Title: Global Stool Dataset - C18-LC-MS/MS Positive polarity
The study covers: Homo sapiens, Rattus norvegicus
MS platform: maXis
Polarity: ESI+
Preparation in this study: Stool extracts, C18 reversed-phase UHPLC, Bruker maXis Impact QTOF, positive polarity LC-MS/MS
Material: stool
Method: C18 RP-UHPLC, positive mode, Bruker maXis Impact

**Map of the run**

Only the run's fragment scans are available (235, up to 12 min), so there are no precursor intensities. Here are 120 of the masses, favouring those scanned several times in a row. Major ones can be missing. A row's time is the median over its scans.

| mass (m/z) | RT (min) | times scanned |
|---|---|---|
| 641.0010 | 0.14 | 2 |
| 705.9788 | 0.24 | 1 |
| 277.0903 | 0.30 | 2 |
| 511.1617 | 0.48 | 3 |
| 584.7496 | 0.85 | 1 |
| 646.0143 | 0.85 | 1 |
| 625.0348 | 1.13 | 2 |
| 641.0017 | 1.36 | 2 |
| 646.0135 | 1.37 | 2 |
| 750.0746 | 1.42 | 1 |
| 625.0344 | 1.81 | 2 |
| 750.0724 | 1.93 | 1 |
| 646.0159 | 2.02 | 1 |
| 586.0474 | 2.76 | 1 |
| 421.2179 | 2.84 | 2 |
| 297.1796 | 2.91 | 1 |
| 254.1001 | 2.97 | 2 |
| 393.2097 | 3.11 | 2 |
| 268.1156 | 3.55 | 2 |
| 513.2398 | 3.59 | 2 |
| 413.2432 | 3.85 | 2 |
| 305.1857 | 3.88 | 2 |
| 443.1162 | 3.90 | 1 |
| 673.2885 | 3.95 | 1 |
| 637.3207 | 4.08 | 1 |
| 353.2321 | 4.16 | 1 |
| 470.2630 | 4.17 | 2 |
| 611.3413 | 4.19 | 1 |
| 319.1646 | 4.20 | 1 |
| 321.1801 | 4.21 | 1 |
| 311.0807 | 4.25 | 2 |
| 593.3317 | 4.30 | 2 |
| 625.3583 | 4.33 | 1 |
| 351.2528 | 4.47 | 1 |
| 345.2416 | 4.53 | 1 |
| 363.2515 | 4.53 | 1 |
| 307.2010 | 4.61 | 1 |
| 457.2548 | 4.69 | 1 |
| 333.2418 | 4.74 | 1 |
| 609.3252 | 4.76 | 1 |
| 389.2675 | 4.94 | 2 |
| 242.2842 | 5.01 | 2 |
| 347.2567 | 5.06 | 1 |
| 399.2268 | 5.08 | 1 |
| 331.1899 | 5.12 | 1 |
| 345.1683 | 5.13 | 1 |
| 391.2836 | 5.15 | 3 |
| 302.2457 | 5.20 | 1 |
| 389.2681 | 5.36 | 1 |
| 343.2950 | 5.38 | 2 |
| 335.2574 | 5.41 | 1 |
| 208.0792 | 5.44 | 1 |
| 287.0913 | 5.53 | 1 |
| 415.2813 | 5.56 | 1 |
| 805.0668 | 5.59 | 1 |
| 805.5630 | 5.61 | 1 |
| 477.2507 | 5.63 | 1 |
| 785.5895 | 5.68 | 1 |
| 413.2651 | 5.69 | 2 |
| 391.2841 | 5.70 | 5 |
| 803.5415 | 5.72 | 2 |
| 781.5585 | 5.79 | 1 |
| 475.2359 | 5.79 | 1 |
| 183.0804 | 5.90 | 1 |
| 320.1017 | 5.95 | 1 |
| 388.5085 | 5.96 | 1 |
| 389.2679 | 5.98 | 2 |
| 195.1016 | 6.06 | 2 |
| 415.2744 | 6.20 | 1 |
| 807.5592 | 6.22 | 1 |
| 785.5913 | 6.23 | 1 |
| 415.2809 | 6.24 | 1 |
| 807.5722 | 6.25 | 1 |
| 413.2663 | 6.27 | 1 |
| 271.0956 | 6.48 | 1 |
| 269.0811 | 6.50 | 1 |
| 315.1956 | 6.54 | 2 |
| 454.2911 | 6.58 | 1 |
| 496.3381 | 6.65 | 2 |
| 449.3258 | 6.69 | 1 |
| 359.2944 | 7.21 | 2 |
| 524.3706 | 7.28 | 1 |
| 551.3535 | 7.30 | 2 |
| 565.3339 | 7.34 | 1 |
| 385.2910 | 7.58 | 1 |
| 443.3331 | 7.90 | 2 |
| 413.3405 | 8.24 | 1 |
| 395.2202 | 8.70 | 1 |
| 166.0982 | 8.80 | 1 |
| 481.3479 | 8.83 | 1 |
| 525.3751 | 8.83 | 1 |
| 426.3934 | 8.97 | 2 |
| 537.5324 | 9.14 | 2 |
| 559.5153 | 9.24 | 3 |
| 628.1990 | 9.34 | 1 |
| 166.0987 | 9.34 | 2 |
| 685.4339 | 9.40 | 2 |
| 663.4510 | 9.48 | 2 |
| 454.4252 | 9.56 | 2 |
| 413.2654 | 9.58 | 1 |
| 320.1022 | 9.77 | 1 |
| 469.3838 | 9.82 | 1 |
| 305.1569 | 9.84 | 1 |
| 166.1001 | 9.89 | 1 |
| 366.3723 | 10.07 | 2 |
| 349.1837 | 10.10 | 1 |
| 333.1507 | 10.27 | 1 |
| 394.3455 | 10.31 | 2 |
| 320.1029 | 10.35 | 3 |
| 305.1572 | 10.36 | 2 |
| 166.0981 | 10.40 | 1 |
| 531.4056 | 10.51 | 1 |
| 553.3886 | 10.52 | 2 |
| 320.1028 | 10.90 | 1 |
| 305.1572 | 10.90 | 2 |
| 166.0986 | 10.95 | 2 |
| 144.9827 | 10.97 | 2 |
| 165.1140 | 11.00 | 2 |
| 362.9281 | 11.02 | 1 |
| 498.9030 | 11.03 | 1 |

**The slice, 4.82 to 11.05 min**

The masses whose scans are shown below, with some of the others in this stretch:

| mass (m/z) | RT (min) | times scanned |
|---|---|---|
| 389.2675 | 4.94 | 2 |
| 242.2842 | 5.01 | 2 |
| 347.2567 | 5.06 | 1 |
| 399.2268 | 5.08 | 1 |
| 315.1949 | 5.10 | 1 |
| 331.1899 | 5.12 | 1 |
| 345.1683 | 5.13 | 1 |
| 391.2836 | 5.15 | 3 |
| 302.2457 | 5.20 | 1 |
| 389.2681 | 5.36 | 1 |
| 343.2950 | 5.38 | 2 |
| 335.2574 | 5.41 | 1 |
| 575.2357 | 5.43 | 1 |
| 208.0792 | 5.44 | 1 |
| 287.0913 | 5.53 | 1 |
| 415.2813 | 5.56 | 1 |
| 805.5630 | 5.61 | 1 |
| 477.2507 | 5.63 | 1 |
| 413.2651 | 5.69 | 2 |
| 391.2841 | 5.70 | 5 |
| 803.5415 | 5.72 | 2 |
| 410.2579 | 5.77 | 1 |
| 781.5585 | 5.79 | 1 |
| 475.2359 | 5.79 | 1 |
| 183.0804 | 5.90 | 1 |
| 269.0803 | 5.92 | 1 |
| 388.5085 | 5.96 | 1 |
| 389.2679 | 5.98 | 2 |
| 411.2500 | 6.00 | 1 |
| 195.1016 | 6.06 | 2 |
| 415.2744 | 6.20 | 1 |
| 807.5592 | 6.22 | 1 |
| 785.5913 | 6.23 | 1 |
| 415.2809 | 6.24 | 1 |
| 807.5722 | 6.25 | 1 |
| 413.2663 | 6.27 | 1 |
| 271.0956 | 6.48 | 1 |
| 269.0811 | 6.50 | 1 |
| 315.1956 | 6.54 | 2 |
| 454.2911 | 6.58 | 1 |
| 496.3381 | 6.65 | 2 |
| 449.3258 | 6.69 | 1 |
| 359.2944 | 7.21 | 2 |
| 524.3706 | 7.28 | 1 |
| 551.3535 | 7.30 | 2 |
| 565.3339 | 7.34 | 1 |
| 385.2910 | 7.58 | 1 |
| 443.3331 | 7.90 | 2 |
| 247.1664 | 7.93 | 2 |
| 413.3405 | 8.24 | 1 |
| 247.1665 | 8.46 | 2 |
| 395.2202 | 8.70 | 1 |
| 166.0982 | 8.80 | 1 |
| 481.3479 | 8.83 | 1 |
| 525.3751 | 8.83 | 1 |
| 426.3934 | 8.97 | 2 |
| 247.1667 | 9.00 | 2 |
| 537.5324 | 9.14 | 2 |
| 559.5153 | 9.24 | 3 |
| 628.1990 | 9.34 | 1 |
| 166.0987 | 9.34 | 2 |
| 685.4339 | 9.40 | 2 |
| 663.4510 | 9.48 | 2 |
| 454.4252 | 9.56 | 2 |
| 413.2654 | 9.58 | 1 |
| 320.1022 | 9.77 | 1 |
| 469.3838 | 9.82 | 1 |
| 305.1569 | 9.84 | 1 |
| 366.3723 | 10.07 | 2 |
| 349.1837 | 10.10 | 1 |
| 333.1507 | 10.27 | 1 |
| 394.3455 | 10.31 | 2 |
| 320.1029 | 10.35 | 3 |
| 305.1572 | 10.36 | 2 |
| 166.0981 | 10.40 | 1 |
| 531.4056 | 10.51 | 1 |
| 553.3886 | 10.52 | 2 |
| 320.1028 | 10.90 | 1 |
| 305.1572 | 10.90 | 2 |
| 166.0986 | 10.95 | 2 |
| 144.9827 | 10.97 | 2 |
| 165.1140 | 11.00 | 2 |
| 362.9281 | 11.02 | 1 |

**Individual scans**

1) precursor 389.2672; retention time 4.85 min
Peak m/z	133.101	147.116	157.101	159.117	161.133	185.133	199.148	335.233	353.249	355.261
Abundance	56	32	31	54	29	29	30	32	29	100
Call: Level 3: related to the [M+H-2H2O]+ ion of 3a,4b,7a-trihydroxy-5b-cholanoic acid, CC(CCC(=O)O)C1CCC2C3C(O)CC4C(O)C(O)CCC4(C)C3CCC12C, with +O (+15.9949 Da). 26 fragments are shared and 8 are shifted. Ion formula C24H37O4+. The formula is firmer than the structure.
Annotated peaks:
  m/z 133.101 C10H13+
  m/z 147.116 C11H15+
  m/z 157.101 C12H13+
  m/z 159.117 C12H15+
  m/z 161.133 C12H17+
  m/z 185.133 C14H17+
  m/z 199.148 C15H19+
  m/z 353.249 C24H33O2+ (2 H2O lost)

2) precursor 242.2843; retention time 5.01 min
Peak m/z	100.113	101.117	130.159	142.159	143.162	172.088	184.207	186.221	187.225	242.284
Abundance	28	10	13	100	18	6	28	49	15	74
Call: Tentative composition C16H36N+. A better scan would help confirm this. (p = 0.90).
Annotated peaks:
  m/z 100.113 C6H14N+
  m/z 130.159 C8H20N+
  m/z 142.159 C9H20N+
  m/z 184.207 C12H26N+ (C4H10 lost)
  m/z 186.221 C12H28N+ (C4H8 lost)
  m/z 242.284 C16H36N+ (precursor)

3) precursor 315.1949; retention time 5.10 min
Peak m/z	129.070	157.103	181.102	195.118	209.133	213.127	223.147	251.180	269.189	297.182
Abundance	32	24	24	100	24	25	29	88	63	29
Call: Composition C20H27O3+; not identified further. (p = 1.00).
Annotated peaks:
  m/z 129.070 C10H9+
  m/z 181.102 C14H13+
  m/z 195.118 C15H15+
  m/z 209.133 C16H17+
  m/z 213.127 C15H17O+
  m/z 223.147 C17H19+ (C3H8O3 lost)
  m/z 251.180 C19H23+ (CH2O2 + H2O lost)
  m/z 269.189 C19H25O+ (CH2O2 lost)

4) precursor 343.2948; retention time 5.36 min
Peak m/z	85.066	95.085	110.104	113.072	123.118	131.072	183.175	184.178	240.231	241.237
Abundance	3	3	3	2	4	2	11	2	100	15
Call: Composition C19H39N2O3+; not identified further. (p = 1.00).
Annotated peaks:
  m/z 183.175 C12H23O+
  m/z 240.231 C15H30NO+

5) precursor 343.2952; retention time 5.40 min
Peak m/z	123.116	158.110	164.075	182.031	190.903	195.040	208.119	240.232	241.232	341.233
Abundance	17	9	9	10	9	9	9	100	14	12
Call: Tentative composition C19H39N2O3+. (p = 0.89).
Annotated peaks:
  m/z 123.116 C9H15+
  m/z 240.232 C15H30NO+

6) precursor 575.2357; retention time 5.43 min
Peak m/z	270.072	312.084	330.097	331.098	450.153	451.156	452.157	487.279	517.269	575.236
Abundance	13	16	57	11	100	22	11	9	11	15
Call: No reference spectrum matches. Tentative formulas, best first: C30H36N2NaO8+, score 0.10.

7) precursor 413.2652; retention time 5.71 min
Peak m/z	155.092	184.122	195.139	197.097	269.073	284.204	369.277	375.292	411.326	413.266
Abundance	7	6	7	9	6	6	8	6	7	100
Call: Tentative composition C24H38NaO4+. A better scan would help confirm this.

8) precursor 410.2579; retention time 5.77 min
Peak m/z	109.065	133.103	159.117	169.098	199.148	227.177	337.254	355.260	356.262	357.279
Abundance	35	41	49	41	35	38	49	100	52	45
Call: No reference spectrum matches. No confident formula. Fragments with one fitting formula: 159.117 C12H15+.

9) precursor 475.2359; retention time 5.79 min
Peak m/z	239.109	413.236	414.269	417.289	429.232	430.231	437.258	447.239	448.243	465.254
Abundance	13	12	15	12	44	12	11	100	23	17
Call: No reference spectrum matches. Tentative formulas, best first: C24H35N4O4S+, score 0.09. Neutral losses: CO to 447.239, CH2O2 to 429.232.

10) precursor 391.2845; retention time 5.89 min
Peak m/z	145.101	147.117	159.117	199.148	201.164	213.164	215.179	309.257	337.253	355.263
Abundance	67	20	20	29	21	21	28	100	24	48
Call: 12-Ketolithocholic acid, C24H38O4, [M+H]+, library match (level 2). SMILES CC(CCC(=O)O)C1CCC2C3CCC4CC(O)CCC4(C)C3CC(=O)C12C A positional isomer or stereoisomer could give the same spectrum.
Annotated peaks:
  m/z 145.101 C11H13+
  m/z 147.117 C11H15+
  m/z 159.117 C12H15+
  m/z 199.148 C15H19+
  m/z 201.164 C15H21+
  m/z 213.164 C16H21+
  m/z 215.179 C16H23+
  m/z 309.257 C23H33+
  m/z 337.253 C24H33O+ (3 H2O lost)
  m/z 355.263 C24H35O2+ (2 H2O lost)

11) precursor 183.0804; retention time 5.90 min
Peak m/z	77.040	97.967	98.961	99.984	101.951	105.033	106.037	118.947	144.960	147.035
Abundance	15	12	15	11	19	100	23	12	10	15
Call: Tentatively Benzophenone, O=C(c1ccccc1)c1ccccc1 (C13H10O, [M+H]+).

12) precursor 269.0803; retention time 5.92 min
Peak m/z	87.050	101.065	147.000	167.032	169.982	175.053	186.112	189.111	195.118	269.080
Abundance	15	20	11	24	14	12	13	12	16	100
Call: Tentative composition C16H13O4+. Much of the strong signal is not assigned to this ion.

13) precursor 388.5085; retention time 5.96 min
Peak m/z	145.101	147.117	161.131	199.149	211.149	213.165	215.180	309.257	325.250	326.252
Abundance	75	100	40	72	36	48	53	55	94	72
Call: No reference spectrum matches. No confident formula. Fragments with one fitting formula: 147.117 C11H15+, 145.101 C11H13+.

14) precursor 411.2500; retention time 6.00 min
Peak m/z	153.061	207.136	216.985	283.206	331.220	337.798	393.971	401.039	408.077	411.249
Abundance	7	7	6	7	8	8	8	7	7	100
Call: Composition C24H36NaO4+; not identified further. Another ion of the same compound would help confirm this.

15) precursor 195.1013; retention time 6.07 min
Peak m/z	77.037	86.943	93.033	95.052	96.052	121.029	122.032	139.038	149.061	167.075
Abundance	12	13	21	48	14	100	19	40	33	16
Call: C11H15O3+; most likely C11H14O3 as [M+H]+. No structure assigned. (p = 0.81).
Annotated peaks:
  m/z 77.037 C6H5+
  m/z 93.033 C6H5O+
  m/z 121.029 C7H5O2+ (C4H10O lost)
  m/z 139.038 C7H7O3+ (C4H8 lost)
  m/z 149.061 C9H9O2+ (C2H6O lost)
Possible structures for C11H14O3 [M+H]+ (probability):
  0.07 Butyl paraben, CCCCOC(=O)c1ccc(O)cc1
  0.05 butyl 6-oxocyclohexa-1,3-diene-1-carboxylate, CCCCOC(=O)C1=CC=CCC1=O
  0.05 Ethyl 4-ethoxybenzoate, CCOC(=O)c1ccc(OCC)cc1
  0.83 something else

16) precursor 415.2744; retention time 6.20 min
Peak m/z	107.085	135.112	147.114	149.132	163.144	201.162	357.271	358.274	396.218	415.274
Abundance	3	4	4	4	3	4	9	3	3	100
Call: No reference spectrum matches. No confident formula. Fragments with one fitting formula: 149.132 C11H17+.

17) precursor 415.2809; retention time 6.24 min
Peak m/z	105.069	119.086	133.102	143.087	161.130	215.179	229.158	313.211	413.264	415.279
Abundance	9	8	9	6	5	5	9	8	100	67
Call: C24H40NaO4+; most likely C24H40O4 as [M+Na]+. No structure assigned.

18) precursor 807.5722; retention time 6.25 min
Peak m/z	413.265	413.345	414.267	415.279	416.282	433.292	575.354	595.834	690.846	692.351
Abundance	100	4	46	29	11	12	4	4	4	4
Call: Comes out with scan 17, and the two masses fit one molecule, C24H40O4, as [M+Na]+ there and [2M+Na]+ here. That would make the ion C48H80NaO8+.
Annotated peaks:
  m/z 415.279 C24H40NaO4+

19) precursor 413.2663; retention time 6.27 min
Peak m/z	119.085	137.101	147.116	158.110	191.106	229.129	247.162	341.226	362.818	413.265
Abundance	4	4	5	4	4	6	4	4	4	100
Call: Tentative composition C24H38NaO4+. A better scan would help confirm this.

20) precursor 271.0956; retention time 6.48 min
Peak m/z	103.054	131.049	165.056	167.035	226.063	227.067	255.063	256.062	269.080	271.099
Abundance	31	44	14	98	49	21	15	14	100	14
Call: Composition C16H15O4+; not identified further.

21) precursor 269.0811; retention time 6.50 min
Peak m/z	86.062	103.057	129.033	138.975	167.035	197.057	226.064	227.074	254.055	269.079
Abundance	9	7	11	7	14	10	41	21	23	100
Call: C16H13O4+; most likely C16H12O4 as [M+H]+. No structure assigned.

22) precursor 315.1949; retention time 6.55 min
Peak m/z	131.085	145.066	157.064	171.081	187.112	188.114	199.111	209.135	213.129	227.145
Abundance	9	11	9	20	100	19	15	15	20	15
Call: Tentatively CC(C)c1ccc2c(c1)C(=O)CC1C(C)(C(=O)O)CCCC21C (C20H26O3, [M+H]+). (p = 0.64).
Annotated peaks:
  m/z 131.085 C10H11+
  m/z 157.064 C11H9O+
  m/z 171.081 C12H11O+
  m/z 187.112 C13H15O+
  m/z 199.111 C14H15O+
Possible structures for C20H26O3 [M+H]+ (probability):
  0.64 CC(C)c1ccc2c(c1)C(=O)CC1C(C)(C(=O)O)CCCC21C
  0.06 CC(C)c1ccc2c(c1)C(=O)CC1C(C)(C)CCCC21C(=O)O
  0.05 CC(C)c1ccc2c(c1)C(=O)CC1C(C)(OC=O)CCCC21C
  0.04 CC(C)c1ccc2c(c1)CC(=O)C1C(C)(C(=O)O)CCCC21C
  0.04 CC(C)c1ccc2c(c1)C(=O)CC1(C)C(C(=O)O)CCCC21C
  0.17 something else

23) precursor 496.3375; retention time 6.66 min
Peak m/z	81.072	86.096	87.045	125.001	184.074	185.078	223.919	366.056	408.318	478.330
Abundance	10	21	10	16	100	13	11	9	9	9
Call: Tentative composition C24H51NO7P+. (p = 0.84). Likely class: Glycerophospholipids.
Annotated peaks:
  m/z 86.096 C5H12N+
  m/z 87.045 C4H7O2+
  m/z 125.001 C2H6O4P+
  m/z 184.074 C5H15NO4P+
  m/z 478.330 C24H49NO6P+ (H2O lost)

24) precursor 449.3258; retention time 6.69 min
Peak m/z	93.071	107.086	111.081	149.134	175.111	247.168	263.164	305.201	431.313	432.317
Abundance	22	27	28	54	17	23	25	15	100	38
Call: Tentative composition C27H45O5+.

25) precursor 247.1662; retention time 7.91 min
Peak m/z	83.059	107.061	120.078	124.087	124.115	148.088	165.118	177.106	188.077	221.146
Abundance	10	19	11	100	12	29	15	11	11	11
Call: Tentative composition C12H19N6+. (p = 0.73).
Annotated peaks:
  m/z 107.061 C6H7N2+
  m/z 124.087 C6H10N3+

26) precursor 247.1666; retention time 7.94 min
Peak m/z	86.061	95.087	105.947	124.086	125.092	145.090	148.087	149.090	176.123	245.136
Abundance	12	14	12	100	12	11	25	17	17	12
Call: Tentative composition C12H19N6+. A better scan would help confirm this. (p = 0.71).
Annotated peaks:
  m/z 124.086 C6H10N3+
  m/z 148.087 C8H10N3+ (C4H9N3 lost)

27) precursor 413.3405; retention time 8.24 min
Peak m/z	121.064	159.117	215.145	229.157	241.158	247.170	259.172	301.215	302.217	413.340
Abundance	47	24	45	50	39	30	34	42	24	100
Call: Tentative composition C28H45O2+.

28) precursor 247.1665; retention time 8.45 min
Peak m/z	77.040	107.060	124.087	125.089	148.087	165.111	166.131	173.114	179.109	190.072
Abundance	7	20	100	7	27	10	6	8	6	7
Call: Tentative composition C12H19N6+. A better scan would help confirm this. (p = 0.83).
Annotated peaks:
  m/z 107.060 C6H7N2+
  m/z 124.087 C6H10N3+
  m/z 148.087 C8H10N3+ (C4H9N3 lost)

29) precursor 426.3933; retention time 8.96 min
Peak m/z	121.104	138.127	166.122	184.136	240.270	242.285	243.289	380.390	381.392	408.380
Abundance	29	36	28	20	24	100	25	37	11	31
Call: C26H52NO3+; most likely C26H51NO3 as [M+H]+. No structure assigned. (p = 0.92). Likely class: Fatty Acyls.
Annotated peaks:
  m/z 138.127 C9H16N+
  m/z 166.122 C10H16NO+
  m/z 240.270 C16H34N+
  m/z 242.285 C16H36N+
  m/z 380.390 C25H50NO+ (CH2O2 lost)
  m/z 408.380 C26H50NO2+ (H2O lost)
Possible structures for C26H51NO3 [M+H]+ (probability):
  0.18 CCCCCCCCCCCCCCCCNC(=O)CCCCCCCCC(=O)O (in silico)
  0.82 something else

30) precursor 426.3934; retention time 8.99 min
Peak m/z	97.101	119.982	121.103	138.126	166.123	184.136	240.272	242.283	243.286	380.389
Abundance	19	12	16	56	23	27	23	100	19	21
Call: Tentative composition C26H52NO3+. Much of the strong signal is not assigned to this ion.

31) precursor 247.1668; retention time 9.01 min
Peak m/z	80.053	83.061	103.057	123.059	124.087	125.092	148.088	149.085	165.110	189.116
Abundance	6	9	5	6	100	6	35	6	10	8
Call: Composition C12H19N6+; not identified further. A better scan would help confirm this. (p = 0.93).
Annotated peaks:
  m/z 83.061 C4H7N2+
  m/z 124.087 C6H10N3+
  m/z 148.088 C8H10N3+ (C4H9N3 lost)

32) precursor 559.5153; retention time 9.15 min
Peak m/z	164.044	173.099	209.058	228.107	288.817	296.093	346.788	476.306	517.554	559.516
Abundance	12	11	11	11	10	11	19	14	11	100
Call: Tentative composition C34H68N2NaO2+. Another ion of the same compound would help confirm this.

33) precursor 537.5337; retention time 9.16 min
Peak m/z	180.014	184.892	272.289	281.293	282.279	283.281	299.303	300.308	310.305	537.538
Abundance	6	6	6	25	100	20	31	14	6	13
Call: C34H69N2O2+; most likely C34H68N2O2 as [M+H]+. No structure assigned. (p = 0.76). Likely class: Fatty Acyls.
Annotated peaks:
  m/z 281.293 C18H37N2+
  m/z 282.279 C18H36NO+
  m/z 299.303 C18H39N2O+
  m/z 537.538 C34H69N2O2+ (precursor)
Possible structures for C34H68N2O2 [M+H]+ (probability):
  0.23 N-[2-(hexadecanoylamino)ethyl]hexadecanamide, CCCCCCCCCCCCCCCC(=O)NCCNC(=O)CCCCCCCCCCCCCCC
  0.04 2-hexyl-N-[2-(2-hexyldecanoylamino)ethyl]decanamide, CCCCCCCCC(CCCCCC)C(=O)NCCNC(=O)C(CCCCCC)CCCCCCCC
  0.73 something else

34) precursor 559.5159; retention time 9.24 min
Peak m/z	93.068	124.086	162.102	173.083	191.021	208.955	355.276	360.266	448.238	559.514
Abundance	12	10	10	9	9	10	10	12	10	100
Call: Tentative composition C34H68N2NaO2+. Another ion of the same compound would help confirm this.

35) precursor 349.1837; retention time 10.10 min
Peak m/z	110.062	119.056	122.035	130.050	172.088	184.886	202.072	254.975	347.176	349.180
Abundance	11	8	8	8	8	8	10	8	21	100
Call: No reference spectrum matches. No confident formula. Fragments with one fitting formula: 130.050 C5H8NO3+.

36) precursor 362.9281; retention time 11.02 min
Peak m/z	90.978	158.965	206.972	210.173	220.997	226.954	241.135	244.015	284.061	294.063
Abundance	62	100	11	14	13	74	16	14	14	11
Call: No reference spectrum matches. No confident formula.

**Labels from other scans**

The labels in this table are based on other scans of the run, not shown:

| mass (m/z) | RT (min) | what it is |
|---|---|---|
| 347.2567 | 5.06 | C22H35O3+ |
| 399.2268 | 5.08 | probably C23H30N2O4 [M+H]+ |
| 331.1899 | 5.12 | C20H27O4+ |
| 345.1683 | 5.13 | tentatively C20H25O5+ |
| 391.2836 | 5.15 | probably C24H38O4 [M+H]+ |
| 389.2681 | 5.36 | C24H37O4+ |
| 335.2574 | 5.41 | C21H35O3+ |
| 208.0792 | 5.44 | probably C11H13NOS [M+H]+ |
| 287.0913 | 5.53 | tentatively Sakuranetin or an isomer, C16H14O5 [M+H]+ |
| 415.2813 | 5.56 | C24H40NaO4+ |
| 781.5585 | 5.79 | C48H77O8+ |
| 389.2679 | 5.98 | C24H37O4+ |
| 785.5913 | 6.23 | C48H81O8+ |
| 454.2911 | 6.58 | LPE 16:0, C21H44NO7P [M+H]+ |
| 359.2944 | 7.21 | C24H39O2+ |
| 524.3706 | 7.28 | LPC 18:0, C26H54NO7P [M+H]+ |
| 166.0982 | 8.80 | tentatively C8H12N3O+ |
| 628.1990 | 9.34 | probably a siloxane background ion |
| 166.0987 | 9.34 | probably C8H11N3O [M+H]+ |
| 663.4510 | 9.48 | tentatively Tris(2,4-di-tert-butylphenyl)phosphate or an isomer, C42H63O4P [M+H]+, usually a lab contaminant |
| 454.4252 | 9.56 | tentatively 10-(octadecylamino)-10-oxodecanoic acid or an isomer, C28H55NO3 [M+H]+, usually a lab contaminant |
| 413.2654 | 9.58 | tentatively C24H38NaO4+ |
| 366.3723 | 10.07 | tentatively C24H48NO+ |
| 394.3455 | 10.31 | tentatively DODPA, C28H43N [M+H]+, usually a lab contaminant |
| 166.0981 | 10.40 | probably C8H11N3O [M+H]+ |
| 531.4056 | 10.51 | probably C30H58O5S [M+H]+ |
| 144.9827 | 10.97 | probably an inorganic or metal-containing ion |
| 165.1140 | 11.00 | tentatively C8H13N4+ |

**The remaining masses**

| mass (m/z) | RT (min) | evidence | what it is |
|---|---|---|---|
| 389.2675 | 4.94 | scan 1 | C24H37O4+ |
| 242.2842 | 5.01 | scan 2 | tentatively C16H36N+ |
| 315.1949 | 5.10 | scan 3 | C20H27O3+ |
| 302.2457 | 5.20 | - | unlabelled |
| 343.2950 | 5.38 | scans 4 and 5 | C19H39N2O3+ |
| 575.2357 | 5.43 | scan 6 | unlabelled |
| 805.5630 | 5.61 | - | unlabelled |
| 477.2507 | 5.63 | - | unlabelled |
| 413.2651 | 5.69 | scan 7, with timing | probably [M+Na]+ of the molecule that gives 391.2841 (putatively 12-Ketolithocholic acid) |
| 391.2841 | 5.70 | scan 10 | putatively 12-Ketolithocholic acid, C24H38O4 [M+H]+ |
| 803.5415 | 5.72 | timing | probably [2M+Na]+ of the molecule that gives 391.2841 (putatively 12-Ketolithocholic acid) |
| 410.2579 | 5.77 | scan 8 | unlabelled |
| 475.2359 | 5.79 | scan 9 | unlabelled |
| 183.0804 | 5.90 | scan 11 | tentatively Benzophenone, C13H10O [M+H]+, usually a lab contaminant |
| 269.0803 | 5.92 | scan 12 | tentatively C16H13O4+ (the spectrum may be mixed) |
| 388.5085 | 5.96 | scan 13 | unlabelled |
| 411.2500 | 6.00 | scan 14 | probably C24H36NaO4+ |
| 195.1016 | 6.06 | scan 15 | probably C11H14O3 [M+H]+ |
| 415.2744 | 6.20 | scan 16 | unlabelled |
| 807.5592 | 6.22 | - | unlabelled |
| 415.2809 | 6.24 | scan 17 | probably C24H40O4 [M+Na]+ |
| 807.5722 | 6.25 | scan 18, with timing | probably [2M+Na]+ of the molecule that gives 415.2809 (C24H40O4) |
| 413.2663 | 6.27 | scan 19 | tentatively C24H38NaO4+ |
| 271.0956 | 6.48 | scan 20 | probably C16H15O4+ |
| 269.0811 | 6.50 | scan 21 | probably C16H12O4 [M+H]+ |
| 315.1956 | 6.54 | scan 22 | tentatively CC(C)c1ccc2c(c1)C(=O)CC1C(C)(C(=O)O)CCCC21C, C20H26O3 [M+H]+ |
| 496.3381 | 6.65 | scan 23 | tentatively C24H51NO7P+ |
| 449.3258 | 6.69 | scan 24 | tentatively C27H45O5+ |
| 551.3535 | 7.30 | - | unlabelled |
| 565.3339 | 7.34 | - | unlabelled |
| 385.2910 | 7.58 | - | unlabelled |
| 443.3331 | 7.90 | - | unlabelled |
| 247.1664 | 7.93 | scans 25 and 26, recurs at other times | tentatively C12H19N6+ (perhaps background, or a peak's tail) |
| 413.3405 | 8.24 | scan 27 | tentatively C28H45O2+ |
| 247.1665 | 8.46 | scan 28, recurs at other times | tentatively C12H19N6+ (perhaps background, or a peak's tail) |
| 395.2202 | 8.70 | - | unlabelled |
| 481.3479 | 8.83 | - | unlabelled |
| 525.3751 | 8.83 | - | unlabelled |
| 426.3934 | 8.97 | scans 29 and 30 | probably C26H51NO3 [M+H]+ |
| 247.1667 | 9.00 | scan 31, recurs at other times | probably C12H19N6+ (perhaps background, or a peak's tail) |
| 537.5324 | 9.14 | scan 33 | probably C34H68N2O2 [M+H]+ |
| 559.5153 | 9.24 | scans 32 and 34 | tentatively C34H68N2NaO2+ |
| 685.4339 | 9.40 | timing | probably [M+Na]+ of the molecule that gives 663.4510 (tentatively Tris(2,4-di-tert-butylphenyl)phosphate or an isomer), usually a lab contaminant |
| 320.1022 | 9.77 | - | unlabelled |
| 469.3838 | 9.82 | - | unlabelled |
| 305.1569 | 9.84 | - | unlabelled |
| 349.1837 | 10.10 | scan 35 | unlabelled |
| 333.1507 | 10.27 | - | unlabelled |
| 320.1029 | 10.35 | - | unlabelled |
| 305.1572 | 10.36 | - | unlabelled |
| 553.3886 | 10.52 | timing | probably [M+Na]+ of the molecule that gives 531.4056 (C30H58O5S) |
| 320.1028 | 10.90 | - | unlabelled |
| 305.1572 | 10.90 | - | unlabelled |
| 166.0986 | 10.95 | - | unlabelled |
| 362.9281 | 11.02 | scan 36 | unlabelled |

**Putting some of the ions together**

- At 5.70 min, 3 masses probably come from one molecule, putatively 12-Ketolithocholic acid (C24H38O4): 391.2841 [M+H]+, 413.2651 [M+Na]+ and 803.5415 [2M+Na]+.
- At 6.24 min, 2 masses probably come from one molecule, C24H40O4: 415.2809 [M+Na]+ and 807.5722 [2M+Na]+.
- At 9.48 min, 2 masses probably come from one molecule, tentatively Tris(2,4-di-tert-butylphenyl)phosphate or an isomer (C42H63O4P), usually a lab contaminant: 663.4510 [M+H]+ and 685.4339 [M+Na]+.
- At 10.51 min, 2 masses probably come from one molecule, C30H58O5S: 531.4056 [M+H]+ and 553.3886 [M+Na]+.